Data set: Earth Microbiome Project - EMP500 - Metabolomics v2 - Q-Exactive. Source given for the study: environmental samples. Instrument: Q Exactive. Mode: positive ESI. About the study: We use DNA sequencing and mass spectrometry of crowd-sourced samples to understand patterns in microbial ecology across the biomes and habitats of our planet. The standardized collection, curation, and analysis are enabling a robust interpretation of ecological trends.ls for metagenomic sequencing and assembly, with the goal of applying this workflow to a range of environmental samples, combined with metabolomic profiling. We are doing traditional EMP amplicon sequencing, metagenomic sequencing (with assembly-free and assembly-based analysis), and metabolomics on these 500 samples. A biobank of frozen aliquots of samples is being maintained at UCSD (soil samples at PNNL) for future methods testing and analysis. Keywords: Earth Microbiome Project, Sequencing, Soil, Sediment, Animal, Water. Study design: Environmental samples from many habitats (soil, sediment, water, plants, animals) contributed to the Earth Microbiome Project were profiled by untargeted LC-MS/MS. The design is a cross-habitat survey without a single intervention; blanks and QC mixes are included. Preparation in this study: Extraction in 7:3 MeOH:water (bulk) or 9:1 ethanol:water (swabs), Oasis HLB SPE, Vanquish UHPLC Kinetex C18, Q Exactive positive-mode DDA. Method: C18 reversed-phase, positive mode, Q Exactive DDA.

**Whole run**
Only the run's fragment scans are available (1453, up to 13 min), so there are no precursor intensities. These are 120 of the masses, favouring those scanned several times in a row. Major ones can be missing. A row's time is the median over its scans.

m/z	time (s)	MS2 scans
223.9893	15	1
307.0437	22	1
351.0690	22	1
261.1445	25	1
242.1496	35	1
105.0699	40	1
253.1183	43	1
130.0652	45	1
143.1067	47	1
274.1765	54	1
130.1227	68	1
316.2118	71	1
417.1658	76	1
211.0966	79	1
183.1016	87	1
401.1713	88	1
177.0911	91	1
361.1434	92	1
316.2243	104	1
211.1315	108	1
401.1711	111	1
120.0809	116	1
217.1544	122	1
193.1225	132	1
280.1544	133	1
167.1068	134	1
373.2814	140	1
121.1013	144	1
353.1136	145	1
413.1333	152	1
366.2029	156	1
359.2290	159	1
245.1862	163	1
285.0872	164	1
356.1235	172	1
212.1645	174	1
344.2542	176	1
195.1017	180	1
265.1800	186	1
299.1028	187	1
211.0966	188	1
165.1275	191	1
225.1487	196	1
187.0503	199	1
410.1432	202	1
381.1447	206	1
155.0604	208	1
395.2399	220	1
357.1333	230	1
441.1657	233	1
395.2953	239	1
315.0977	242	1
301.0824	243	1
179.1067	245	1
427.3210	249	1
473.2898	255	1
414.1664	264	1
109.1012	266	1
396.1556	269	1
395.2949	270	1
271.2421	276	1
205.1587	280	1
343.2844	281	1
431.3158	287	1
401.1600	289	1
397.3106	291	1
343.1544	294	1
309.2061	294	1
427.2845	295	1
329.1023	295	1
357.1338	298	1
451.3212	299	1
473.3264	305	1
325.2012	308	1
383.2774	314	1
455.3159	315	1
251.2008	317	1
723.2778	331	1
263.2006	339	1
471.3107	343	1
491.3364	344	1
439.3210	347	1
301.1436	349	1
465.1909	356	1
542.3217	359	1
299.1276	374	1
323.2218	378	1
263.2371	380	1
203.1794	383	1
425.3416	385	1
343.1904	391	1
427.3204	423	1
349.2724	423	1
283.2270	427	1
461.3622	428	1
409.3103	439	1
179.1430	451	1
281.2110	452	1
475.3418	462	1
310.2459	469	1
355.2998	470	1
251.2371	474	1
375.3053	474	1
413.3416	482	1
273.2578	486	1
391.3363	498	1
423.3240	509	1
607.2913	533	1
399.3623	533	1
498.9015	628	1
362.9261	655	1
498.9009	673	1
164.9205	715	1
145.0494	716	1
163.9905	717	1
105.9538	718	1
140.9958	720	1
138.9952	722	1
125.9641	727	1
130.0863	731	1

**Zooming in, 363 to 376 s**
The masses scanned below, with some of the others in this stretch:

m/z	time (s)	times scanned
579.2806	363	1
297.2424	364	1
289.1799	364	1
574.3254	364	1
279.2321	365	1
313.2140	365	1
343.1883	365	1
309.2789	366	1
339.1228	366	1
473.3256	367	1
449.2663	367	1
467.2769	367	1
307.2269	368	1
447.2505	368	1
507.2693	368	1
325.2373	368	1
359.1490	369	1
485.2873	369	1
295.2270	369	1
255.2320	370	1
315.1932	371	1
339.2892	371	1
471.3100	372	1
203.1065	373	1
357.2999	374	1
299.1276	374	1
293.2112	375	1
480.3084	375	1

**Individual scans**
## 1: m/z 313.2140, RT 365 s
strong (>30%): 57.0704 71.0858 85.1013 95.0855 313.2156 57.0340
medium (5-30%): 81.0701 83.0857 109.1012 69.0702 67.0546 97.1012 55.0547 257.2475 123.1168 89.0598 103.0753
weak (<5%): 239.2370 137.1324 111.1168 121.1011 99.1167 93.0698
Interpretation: Composition C19H30NaO2+; not identified further. This ion alone may not settle the call. (p = 0.96).
Peak formulas, by exact mass: 55.0547 C4H7+ | 57.0340 C3H5O+ | 57.0704 C4H9+ | 67.0546 C5H7+ | 69.0702 C5H9+ | 71.0858 C5H11+ | 81.0701 C6H9+ | 83.0857 C6H11+ | 85.1013 C6H13+ | 95.0855 C7H11+ | 97.1012 C7H13+ | 103.0753 C5H11O2+ | 109.1012 C8H13+ | 123.1168 C9H15+ | 313.2156 C19H30NaO2+ (precursor)

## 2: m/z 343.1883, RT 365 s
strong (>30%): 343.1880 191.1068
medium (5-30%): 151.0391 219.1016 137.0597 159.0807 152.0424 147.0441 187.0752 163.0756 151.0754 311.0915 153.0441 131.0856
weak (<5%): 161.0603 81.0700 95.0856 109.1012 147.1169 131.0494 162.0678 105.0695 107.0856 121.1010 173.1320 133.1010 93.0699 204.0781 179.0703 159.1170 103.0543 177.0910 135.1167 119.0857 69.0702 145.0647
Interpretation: C19H28NaO4+; most likely C19H28O4 as [M+Na]+. No structure assigned. (p = 0.97).
Peak formulas, by exact mass: 69.0702 C5H9+ | 81.0700 C6H9+ | 93.0699 C7H9+ | 95.0856 C7H11+ | 103.0543 C8H7+ | 105.0695 C8H9+ | 107.0856 C8H11+ | 109.1012 C8H13+ | 119.0857 C9H11+ | 131.0494 C9H7O+ | 131.0856 C10H11+ | 137.0597 C8H9O2+ | 145.0647 C10H9O+ | 147.0441 C9H7O2+ | 151.0391 C8H7O3+ | 151.0754 C9H11O2+ | 159.0807 C11H11O+ | 159.1170 C12H15+ | 161.0603 C10H9O2+ | 162.0678 C10H10O2+• | 163.0756 C10H11O2+ | 173.1320 C13H17+ | 177.0910 C11H13O2+ | 179.0703 C10H11O3+ | 187.0752 C12H11O2+ | 191.1068 C12H15O2+ | 219.1016 C13H15O3+ | 343.1880 C19H28NaO4+ (precursor)

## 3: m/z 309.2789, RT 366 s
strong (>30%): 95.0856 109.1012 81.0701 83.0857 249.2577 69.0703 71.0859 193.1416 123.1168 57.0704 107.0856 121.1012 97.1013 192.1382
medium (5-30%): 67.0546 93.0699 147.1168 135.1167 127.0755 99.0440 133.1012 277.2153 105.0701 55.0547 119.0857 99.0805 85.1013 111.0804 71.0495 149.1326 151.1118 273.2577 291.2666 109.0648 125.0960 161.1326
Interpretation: Composition C20H37O2+; not identified further. (p = 1.00). Class: Fatty Acyls.
Peak formulas, by exact mass: 55.0547 C4H7+ | 57.0704 C4H9+ | 67.0546 C5H7+ | 69.0703 C5H9+ | 71.0495 C4H7O+ | 71.0859 C5H11+ | 81.0701 C6H9+ | 83.0857 C6H11+ | 85.1013 C6H13+ | 93.0699 C7H9+ | 95.0856 C7H11+ | 97.1013 C7H13+ | 99.0440 C5H7O2+ | 99.0805 C6H11O+ | 105.0701 C8H9+ | 107.0856 C8H11+ | 109.0648 C7H9O+ | 109.1012 C8H13+ | 111.0804 C7H11O+ | 119.0857 C9H11+ | 123.1168 C9H15+ | 125.0960 C8H13O+ | 127.0755 C7H11O2+ | 149.1326 C11H17+ | 151.1118 C10H15O+ | 161.1326 C12H17+ | 249.2577 C18H33+ (loss of C2H4O2) | 273.2577 C20H33+ (loss of 2 H2O)

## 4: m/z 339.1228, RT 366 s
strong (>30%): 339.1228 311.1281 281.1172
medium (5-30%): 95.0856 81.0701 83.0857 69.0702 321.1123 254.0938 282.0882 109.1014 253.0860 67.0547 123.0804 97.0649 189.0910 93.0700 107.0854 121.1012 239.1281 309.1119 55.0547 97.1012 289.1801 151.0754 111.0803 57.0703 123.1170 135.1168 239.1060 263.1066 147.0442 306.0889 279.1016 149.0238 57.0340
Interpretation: Tentative composition C20H19O5+. (p = 0.90).
Peak formulas, by exact mass: 55.0547 C4H7+ | 57.0340 C3H5O+ | 57.0703 C4H9+ | 67.0547 C5H7+ | 69.0702 C5H9+ | 81.0701 C6H9+ | 83.0857 C6H11+ | 93.0700 C7H9+ | 95.0856 C7H11+ | 97.0649 C6H9O+ | 107.0854 C8H11+ | 109.1014 C8H13+ | 111.0803 C7H11O+ | 123.0804 C8H11O+ | 147.0442 C9H7O2+ | 149.0238 C8H5O3+ | 151.0754 C9H11O2+ | 189.0910 C12H13O2+ | 239.1060 C16H15O2+ | 253.0860 C16H13O3+ (loss of C4H6O2) | 254.0938 C16H14O3+• | 263.1066 C18H15O2+ (loss of C2H4O3) | 279.1016 C18H15O3+ (loss of C2H4O2) | 281.1172 C18H17O3+ (loss of C2H2O2) | 282.0882 C17H14O4+• | 306.0889 C19H14O4+• | 309.1119 C19H17O4+ (loss of CH2O) | 311.1281 C19H19O4+ (loss of CO) | 321.1123 C20H17O4+ (loss of H2O) | 339.1228 C20H19O5+ (precursor)

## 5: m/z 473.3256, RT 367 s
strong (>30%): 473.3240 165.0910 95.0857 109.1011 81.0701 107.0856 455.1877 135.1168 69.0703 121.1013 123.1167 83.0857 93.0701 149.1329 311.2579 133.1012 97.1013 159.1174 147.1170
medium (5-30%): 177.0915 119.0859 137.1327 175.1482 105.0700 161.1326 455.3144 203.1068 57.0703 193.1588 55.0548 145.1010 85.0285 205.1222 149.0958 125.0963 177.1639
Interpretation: Tentative composition C29H45O5+. This scan alone may not settle the call. (p = 0.85).
Peak formulas, by exact mass: 55.0548 C4H7+ | 57.0703 C4H9+ | 69.0703 C5H9+ | 81.0701 C6H9+ | 83.0857 C6H11+ | 85.0285 C4H5O2+ | 93.0701 C7H9+ | 95.0857 C7H11+ | 97.1013 C7H13+ | 105.0700 C8H9+ | 107.0856 C8H11+ | 109.1011 C8H13+ | 119.0859 C9H11+ | 123.1167 C9H15+ | 125.0963 C8H13O+ | 137.1327 C10H17+ | 149.0958 C10H13O+ | 149.1329 C11H17+ | 159.1174 C12H15+ | 161.1326 C12H17+ | 165.0910 C10H13O2+ | 175.1482 C13H19+ | 177.0915 C11H13O2+ | 177.1639 C13H21+ | 193.1588 C13H21O+ | 203.1068 C13H15O2+ | 205.1222 C13H17O2+ | 311.2579 C19H35O3+ | 455.3144 C29H43O4+ (loss of H2O) | 473.3240 C29H45O5+ (precursor)

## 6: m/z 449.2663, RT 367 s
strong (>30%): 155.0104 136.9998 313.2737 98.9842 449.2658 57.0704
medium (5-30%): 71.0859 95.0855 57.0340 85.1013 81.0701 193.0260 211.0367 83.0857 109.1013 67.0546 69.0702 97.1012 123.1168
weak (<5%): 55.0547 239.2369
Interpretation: Composition C22H42O7P+; not identified further. This ion alone may not settle the call. (p = 0.94).
Peak formulas, by exact mass: 57.0340 C3H5O+ | 57.0704 C4H9+ | 67.0546 C5H7+ | 69.0702 C5H9+ | 71.0859 C5H11+ | 81.0701 C6H9+ | 83.0857 C6H11+ | 85.1013 C6H13+ | 95.0855 C7H11+ | 97.1012 C7H13+ | 98.9842 H4O4P+ | 109.1013 C8H13+ | 123.1168 C9H15+ | 136.9998 C3H6O4P+ | 155.0104 C3H8O5P+ | 193.0260 C6H10O5P+ | 211.0367 C6H12O6P+ | 313.2737 C19H37O3+ | 449.2658 C22H42O7P+ (precursor)

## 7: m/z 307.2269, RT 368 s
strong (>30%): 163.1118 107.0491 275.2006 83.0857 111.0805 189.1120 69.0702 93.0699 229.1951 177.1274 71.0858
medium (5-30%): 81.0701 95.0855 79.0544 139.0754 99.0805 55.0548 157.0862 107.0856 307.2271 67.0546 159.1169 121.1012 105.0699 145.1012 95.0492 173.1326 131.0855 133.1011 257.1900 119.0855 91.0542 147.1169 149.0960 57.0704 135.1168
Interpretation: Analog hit: FA 18:3;O2 | [M+H-H2O]+ | delta +14.0157 | +CH2. That gives C19H31O3+. Treat the relationship as a lead only.
Peak formulas, by exact mass: 55.0548 C4H7+ | 67.0546 C5H7+ | 69.0702 C5H9+ | 71.0858 C5H11+ | 79.0544 C6H7+ | 81.0701 C6H9+ | 83.0857 C6H11+ | 91.0542 C7H7+ | 93.0699 C7H9+ | 95.0492 C6H7O+ | 95.0855 C7H11+ | 99.0805 C6H11O+ | 105.0699 C8H9+ | 107.0491 C7H7O+ | 107.0856 C8H11+ | 111.0805 C7H11O+ | 119.0855 C9H11+ | 131.0855 C10H11+ | 149.0960 C10H13O+ | 159.1169 C12H15+ | 163.1118 C11H15O+ | 173.1326 C13H17+ | 177.1274 C12H17O+ | 275.2006 C18H27O2+ (loss of CH4O) | 307.2271 C19H31O3+ (precursor)

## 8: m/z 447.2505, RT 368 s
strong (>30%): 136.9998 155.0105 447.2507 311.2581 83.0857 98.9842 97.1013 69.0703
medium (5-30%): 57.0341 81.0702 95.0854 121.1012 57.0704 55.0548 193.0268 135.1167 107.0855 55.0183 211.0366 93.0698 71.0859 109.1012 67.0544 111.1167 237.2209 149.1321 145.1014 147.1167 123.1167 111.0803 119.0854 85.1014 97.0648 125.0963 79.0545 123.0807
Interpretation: Tentative composition C22H40O7P+. This ion alone may not settle the call. (p = 0.56).
Peak formulas, by exact mass: 55.0183 C3H3O+ | 55.0548 C4H7+ | 57.0341 C3H5O+ | 57.0704 C4H9+ | 67.0544 C5H7+ | 69.0703 C5H9+ | 71.0859 C5H11+ | 79.0545 C6H7+ | 81.0702 C6H9+ | 83.0857 C6H11+ | 85.1014 C6H13+ | 93.0698 C7H9+ | 95.0854 C7H11+ | 97.0648 C6H9O+ | 97.1013 C7H13+ | 98.9842 H4O4P+ | 107.0855 C8H11+ | 109.1012 C8H13+ | 111.0803 C7H11O+ | 111.1167 C8H15+ | 119.0854 C9H11+ | 123.0807 C8H11O+ | 123.1167 C9H15+ | 125.0963 C8H13O+ | 136.9998 C3H6O4P+ | 149.1321 C11H17+ | 155.0105 C3H8O5P+ | 193.0268 C6H10O5P+ | 211.0366 C6H12O6P+ | 237.2209 C16H29O+ | 311.2581 C19H35O3+ | 447.2507 C22H40O7P+ (precursor)

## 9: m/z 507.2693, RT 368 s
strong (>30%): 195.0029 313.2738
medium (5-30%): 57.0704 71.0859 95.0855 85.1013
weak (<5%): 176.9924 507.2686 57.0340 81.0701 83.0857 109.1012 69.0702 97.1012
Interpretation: Probably LPG 16:0, C22H45O9P, as [M+Na]+. (p = 0.88).
Peak formulas, by exact mass: 57.0704 C4H9+ | 71.0859 C5H11+ | 85.1013 C6H13+ | 95.0855 C7H11+ | 176.9924 C3H7NaO5P+ | 195.0029 C3H9NaO6P+ | 313.2738 C19H37O3+ | 507.2686 C22H45NaO9P+ (precursor)

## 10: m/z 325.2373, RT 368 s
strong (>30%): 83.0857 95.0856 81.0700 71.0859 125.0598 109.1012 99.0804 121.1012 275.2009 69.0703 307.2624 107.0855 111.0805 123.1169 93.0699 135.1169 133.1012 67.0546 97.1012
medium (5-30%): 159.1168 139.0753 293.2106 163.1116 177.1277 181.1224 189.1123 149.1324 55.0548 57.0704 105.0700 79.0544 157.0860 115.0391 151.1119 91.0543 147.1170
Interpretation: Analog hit: FA 18:2;O | [M+H]+ | delta +27.9949 | +CO. Likely C19H32O4, observed as [M+H]+. The formula is firmer than the structure.
Peak formulas, by exact mass: 55.0548 C4H7+ | 57.0704 C4H9+ | 67.0546 C5H7+ | 69.0703 C5H9+ | 71.0859 C5H11+ | 79.0544 C6H7+ | 81.0700 C6H9+ | 83.0857 C6H11+ | 91.0543 C7H7+ | 93.0699 C7H9+ | 95.0856 C7H11+ | 97.1012 C7H13+ | 99.0804 C6H11O+ | 105.0700 C8H9+ | 107.0855 C8H11+ | 109.1012 C8H13+ | 111.0805 C7H11O+ | 123.1169 C9H15+ | 125.0598 C7H9O2+ | 139.0753 C8H11O2+ | 149.1324 C11H17+ | 151.1119 C10H15O+ | 159.1168 C12H15+ | 163.1116 C11H15O+ | 177.1277 C12H17O+ | 181.1224 C11H17O2+ | 189.1123 C9H17O4+

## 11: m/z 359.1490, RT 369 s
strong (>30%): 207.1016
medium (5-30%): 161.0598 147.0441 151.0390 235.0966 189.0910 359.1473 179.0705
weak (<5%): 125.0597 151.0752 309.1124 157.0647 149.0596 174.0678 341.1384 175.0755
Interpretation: Tentatively COc1cc(C(=O)C(C)C(C)C(=O)c2ccc(O)c(OC)c2)ccc1O or a related isomer (C20H22O6, [M+H]+). (p = 0.51).
Chance of each structure for C20H22O6 [M+H]+: COc1cc(C(=O)C(C)C(C)C(=O)c2ccc(O)c(OC)c2)ccc1O, p=0.31 | COc1cc(C(=O)C2COC(c3ccc(O)c(OC)c3)C2C)ccc1O, p=0.03 | none of these, p=0.66
Peak formulas, by exact mass: 125.0597 C7H9O2+ | 147.0441 C9H7O2+ | 151.0390 C8H7O3+ | 151.0752 C9H11O2+ | 161.0598 C10H9O2+ | 179.0705 C10H11O3+ | 189.0910 C12H13O2+ | 207.1016 C12H15O3+ | 235.0966 C13H15O4+ | 309.1124 C19H17O4+ | 359.1473 C20H23O6+ (precursor)

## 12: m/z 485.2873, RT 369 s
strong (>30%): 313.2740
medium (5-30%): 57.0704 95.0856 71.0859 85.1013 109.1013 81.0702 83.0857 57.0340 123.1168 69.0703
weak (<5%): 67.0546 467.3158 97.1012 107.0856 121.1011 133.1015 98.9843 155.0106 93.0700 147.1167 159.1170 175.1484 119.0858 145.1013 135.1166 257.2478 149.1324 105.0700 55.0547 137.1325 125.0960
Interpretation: Comes out with scan 9, and the two masses fit one molecule, C22H45O9P, as [M+Na]+ there and [M+H]+ here. A weak lead: LPG 16:0, C22H45O9P, [M+H]+. (p = 0.65).
Peak formulas, by exact mass: 57.0340 C3H5O+ | 57.0704 C4H9+ | 67.0546 C5H7+ | 69.0703 C5H9+ | 71.0859 C5H11+ | 81.0702 C6H9+ | 83.0857 C6H11+ | 85.1013 C6H13+ | 95.0856 C7H11+ | 97.1012 C7H13+ | 107.0856 C8H11+ | 109.1013 C8H13+ | 123.1168 C9H15+ | 313.2740 C19H37O3+

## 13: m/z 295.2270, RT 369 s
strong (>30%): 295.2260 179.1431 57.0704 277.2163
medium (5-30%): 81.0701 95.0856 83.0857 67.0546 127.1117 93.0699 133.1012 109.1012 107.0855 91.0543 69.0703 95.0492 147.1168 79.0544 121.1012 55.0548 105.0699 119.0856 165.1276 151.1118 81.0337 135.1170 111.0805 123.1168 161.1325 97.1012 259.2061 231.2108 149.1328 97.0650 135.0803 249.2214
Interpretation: C18H31O3+; most likely C18H30O3 as [M+H]+. No structure assigned. (p = 0.84).
Peak formulas, by exact mass: 55.0548 C4H7+ | 57.0704 C4H9+ | 67.0546 C5H7+ | 69.0703 C5H9+ | 79.0544 C6H7+ | 81.0337 C5H5O+ | 81.0701 C6H9+ | 83.0857 C6H11+ | 91.0543 C7H7+ | 93.0699 C7H9+ | 95.0492 C6H7O+ | 95.0856 C7H11+ | 97.0650 C6H9O+ | 97.1012 C7H13+ | 105.0699 C8H9+ | 107.0855 C8H11+ | 109.1012 C8H13+ | 111.0805 C7H11O+ | 119.0856 C9H11+ | 123.1168 C9H15+ | 127.1117 C8H15O+ | 135.0803 C9H11O+ | 149.1328 C11H17+ | 151.1118 C10H15O+ | 161.1325 C12H17+ | 165.1276 C11H17O+ | 179.1431 C12H19O+ | 231.2108 C17H27+ (loss of CH2O2 + H2O) | 249.2214 C17H29O+ (loss of CH2O2) | 259.2061 C18H27O+ (loss of 2 H2O) | 277.2163 C18H29O2+ (loss of H2O) | 295.2260 C18H31O3+ (precursor)

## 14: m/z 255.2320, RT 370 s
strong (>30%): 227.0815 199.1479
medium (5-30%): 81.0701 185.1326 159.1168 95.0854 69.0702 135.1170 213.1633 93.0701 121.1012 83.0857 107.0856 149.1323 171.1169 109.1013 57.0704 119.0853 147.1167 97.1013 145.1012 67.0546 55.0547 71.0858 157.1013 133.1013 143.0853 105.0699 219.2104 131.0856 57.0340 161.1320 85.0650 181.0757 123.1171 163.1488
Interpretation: Composition C16H31O2+; not identified further.

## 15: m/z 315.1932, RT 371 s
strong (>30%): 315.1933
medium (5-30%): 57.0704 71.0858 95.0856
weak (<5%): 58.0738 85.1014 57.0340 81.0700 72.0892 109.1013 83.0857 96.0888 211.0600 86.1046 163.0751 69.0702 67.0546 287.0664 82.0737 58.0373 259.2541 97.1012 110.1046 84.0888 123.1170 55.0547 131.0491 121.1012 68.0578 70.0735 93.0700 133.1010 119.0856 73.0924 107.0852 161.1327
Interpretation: C18H28NaO3+; most likely C18H28O3 as [M+Na]+. No structure assigned. (p = 0.74).
Chance of each structure for C18H28O3 [M+Na]+: FA 18:4+1O, CCC=CCC1C(=O)C=CC1CCCCCCCC(=O)O, p=0.17 | none of these, p=0.83
Peak formulas, by exact mass: 55.0547 C4H7+ | 57.0340 C3H5O+ | 57.0704 C4H9+ | 67.0546 C5H7+ | 69.0702 C5H9+ | 71.0858 C5H11+ | 81.0700 C6H9+ | 83.0857 C6H11+ | 85.1014 C6H13+ | 93.0700 C7H9+ | 95.0856 C7H11+ | 97.1012 C7H13+ | 107.0852 C8H11+ | 109.1013 C8H13+ | 119.0856 C9H11+ | 123.1170 C9H15+ | 131.0491 C9H7O+ | 161.1327 C12H17+ | 163.0751 C10H11O2+ | 315.1933 C18H28NaO3+ (precursor)

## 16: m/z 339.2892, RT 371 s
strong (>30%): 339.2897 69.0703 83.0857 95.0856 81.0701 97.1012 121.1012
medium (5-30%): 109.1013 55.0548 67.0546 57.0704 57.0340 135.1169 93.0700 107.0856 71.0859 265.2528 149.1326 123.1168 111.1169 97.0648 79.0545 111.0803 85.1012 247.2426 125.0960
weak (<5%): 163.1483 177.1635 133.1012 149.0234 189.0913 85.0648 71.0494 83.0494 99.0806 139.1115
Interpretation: Composition C21H39O3+; not identified further. (p = 1.00). Class: Glycerolipids.
Peak formulas, by exact mass: 55.0548 C4H7+ | 57.0340 C3H5O+ | 57.0704 C4H9+ | 67.0546 C5H7+ | 69.0703 C5H9+ | 71.0494 C4H7O+ | 71.0859 C5H11+ | 79.0545 C6H7+ | 81.0701 C6H9+ | 83.0494 C5H7O+ | 83.0857 C6H11+ | 85.0648 C5H9O+ | 85.1012 C6H13+ | 93.0700 C7H9+ | 95.0856 C7H11+ | 97.0648 C6H9O+ | 97.1012 C7H13+ | 99.0806 C6H11O+ | 107.0856 C8H11+ | 109.1013 C8H13+ | 111.0803 C7H11O+ | 111.1169 C8H15+ | 123.1168 C9H15+ | 125.0960 C8H13O+ | 139.1115 C9H15O+ | 149.1326 C11H17+ | 163.1483 C12H19+ | 177.1635 C13H21+ | 247.2426 C18H31+ (loss of C3H8O3) | 265.2528 C18H33O+ (loss of C3H6O2) | 339.2897 C21H39O3+ (precursor)

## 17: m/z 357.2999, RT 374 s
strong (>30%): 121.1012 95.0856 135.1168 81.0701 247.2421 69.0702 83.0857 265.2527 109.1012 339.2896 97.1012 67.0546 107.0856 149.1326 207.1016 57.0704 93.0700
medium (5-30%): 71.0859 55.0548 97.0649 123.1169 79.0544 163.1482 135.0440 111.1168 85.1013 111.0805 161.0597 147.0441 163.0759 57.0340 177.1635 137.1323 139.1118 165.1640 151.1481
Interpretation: [M+H]+ of MG 18:1, C21H40O4. (p = 0.96).
Peak formulas, by exact mass: 55.0548 C4H7+ | 57.0340 C3H5O+ | 57.0704 C4H9+ | 67.0546 C5H7+ | 69.0702 C5H9+ | 71.0859 C5H11+ | 79.0544 C6H7+ | 81.0701 C6H9+ | 83.0857 C6H11+ | 85.1013 C6H13+ | 93.0700 C7H9+ | 95.0856 C7H11+ | 97.0649 C6H9O+ | 97.1012 C7H13+ | 107.0856 C8H11+ | 109.1012 C8H13+ | 111.0805 C7H11O+ | 111.1168 C8H15+ | 123.1169 C9H15+ | 137.1323 C10H17+ | 139.1118 C9H15O+ | 149.1326 C11H17+ | 151.1481 C11H19+ | 163.1482 C12H19+ | 165.1640 C12H21+ | 177.1635 C13H21+ | 247.2421 C18H31+ | 265.2527 C18H33O+ (loss of C3H8O3) | 339.2896 C21H39O3+ (loss of H2O)

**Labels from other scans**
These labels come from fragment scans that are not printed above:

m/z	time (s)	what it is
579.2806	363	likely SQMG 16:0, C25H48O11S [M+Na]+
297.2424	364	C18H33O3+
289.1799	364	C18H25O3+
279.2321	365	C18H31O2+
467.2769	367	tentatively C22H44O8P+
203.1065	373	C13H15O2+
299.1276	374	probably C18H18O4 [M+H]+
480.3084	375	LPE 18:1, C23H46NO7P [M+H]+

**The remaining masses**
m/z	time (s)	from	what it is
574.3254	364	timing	probably [M+NH4]+ of the molecule that gives 579.2806 (likely SQMG 16:0)
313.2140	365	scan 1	probably C19H30NaO2+
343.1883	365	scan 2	probably C19H28O4 [M+Na]+
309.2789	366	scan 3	C20H37O2+
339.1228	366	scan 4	tentatively C20H19O5+
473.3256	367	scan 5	tentatively C29H45O5+
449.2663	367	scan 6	probably C22H42O7P+
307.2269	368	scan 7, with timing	probably [M+H-H2O]+ of the molecule that gives 325.2373 (C19H32O4)
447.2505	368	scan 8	tentatively C22H40O7P+
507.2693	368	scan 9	likely LPG 16:0, C22H45O9P [M+Na]+
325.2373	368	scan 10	probably C19H32O4 [M+H]+
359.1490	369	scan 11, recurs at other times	tentatively COc1cc(C(=O)C(C)C(C)C(=O)c2ccc(O)c(OC)c2)ccc1O or an isomer, C20H22O6 [M+H]+ (perhaps background, or a peak's tail)
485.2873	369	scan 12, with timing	probably [M+H]+ of the molecule that gives 507.2693 (likely LPG 16:0)
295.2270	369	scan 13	probably C18H30O3 [M+H]+
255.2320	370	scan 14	probably C16H31O2+
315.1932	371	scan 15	probably C18H28O3 [M+Na]+
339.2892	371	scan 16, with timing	probably [M+H-H2O]+ of the molecule that gives 357.2999 (MG 18:1)
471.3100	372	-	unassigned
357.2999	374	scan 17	MG 18:1, C21H40O4 [M+H]+
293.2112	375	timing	probably [M+H]+ of the molecule that gives 315.1932 (C18H28O3)

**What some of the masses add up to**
- At 363 s, 2 masses probably come from one molecule, likely SQMG 16:0 (C25H48O11S): 579.2806 [M+Na]+ and 574.3254 [M+NH4]+.
- At 368 s, 2 masses probably come from one molecule, likely LPG 16:0 (C22H45O9P): 507.2693 [M+Na]+ and 485.2873 [M+H]+.
- At 368 s, 2 masses probably come from one molecule, C19H32O4: 325.2373 [M+H]+ and 307.2269 [M+H-H2O]+.
- At 371 s, 2 masses probably come from one molecule, C18H28O3: 315.1932 [M+Na]+ and 293.2112 [M+H]+.
- At 374 s, 2 masses probably come from one molecule, MG 18:1 (C21H40O4): 357.2999 [M+H]+ and 339.2892 [M+H-H2O]+.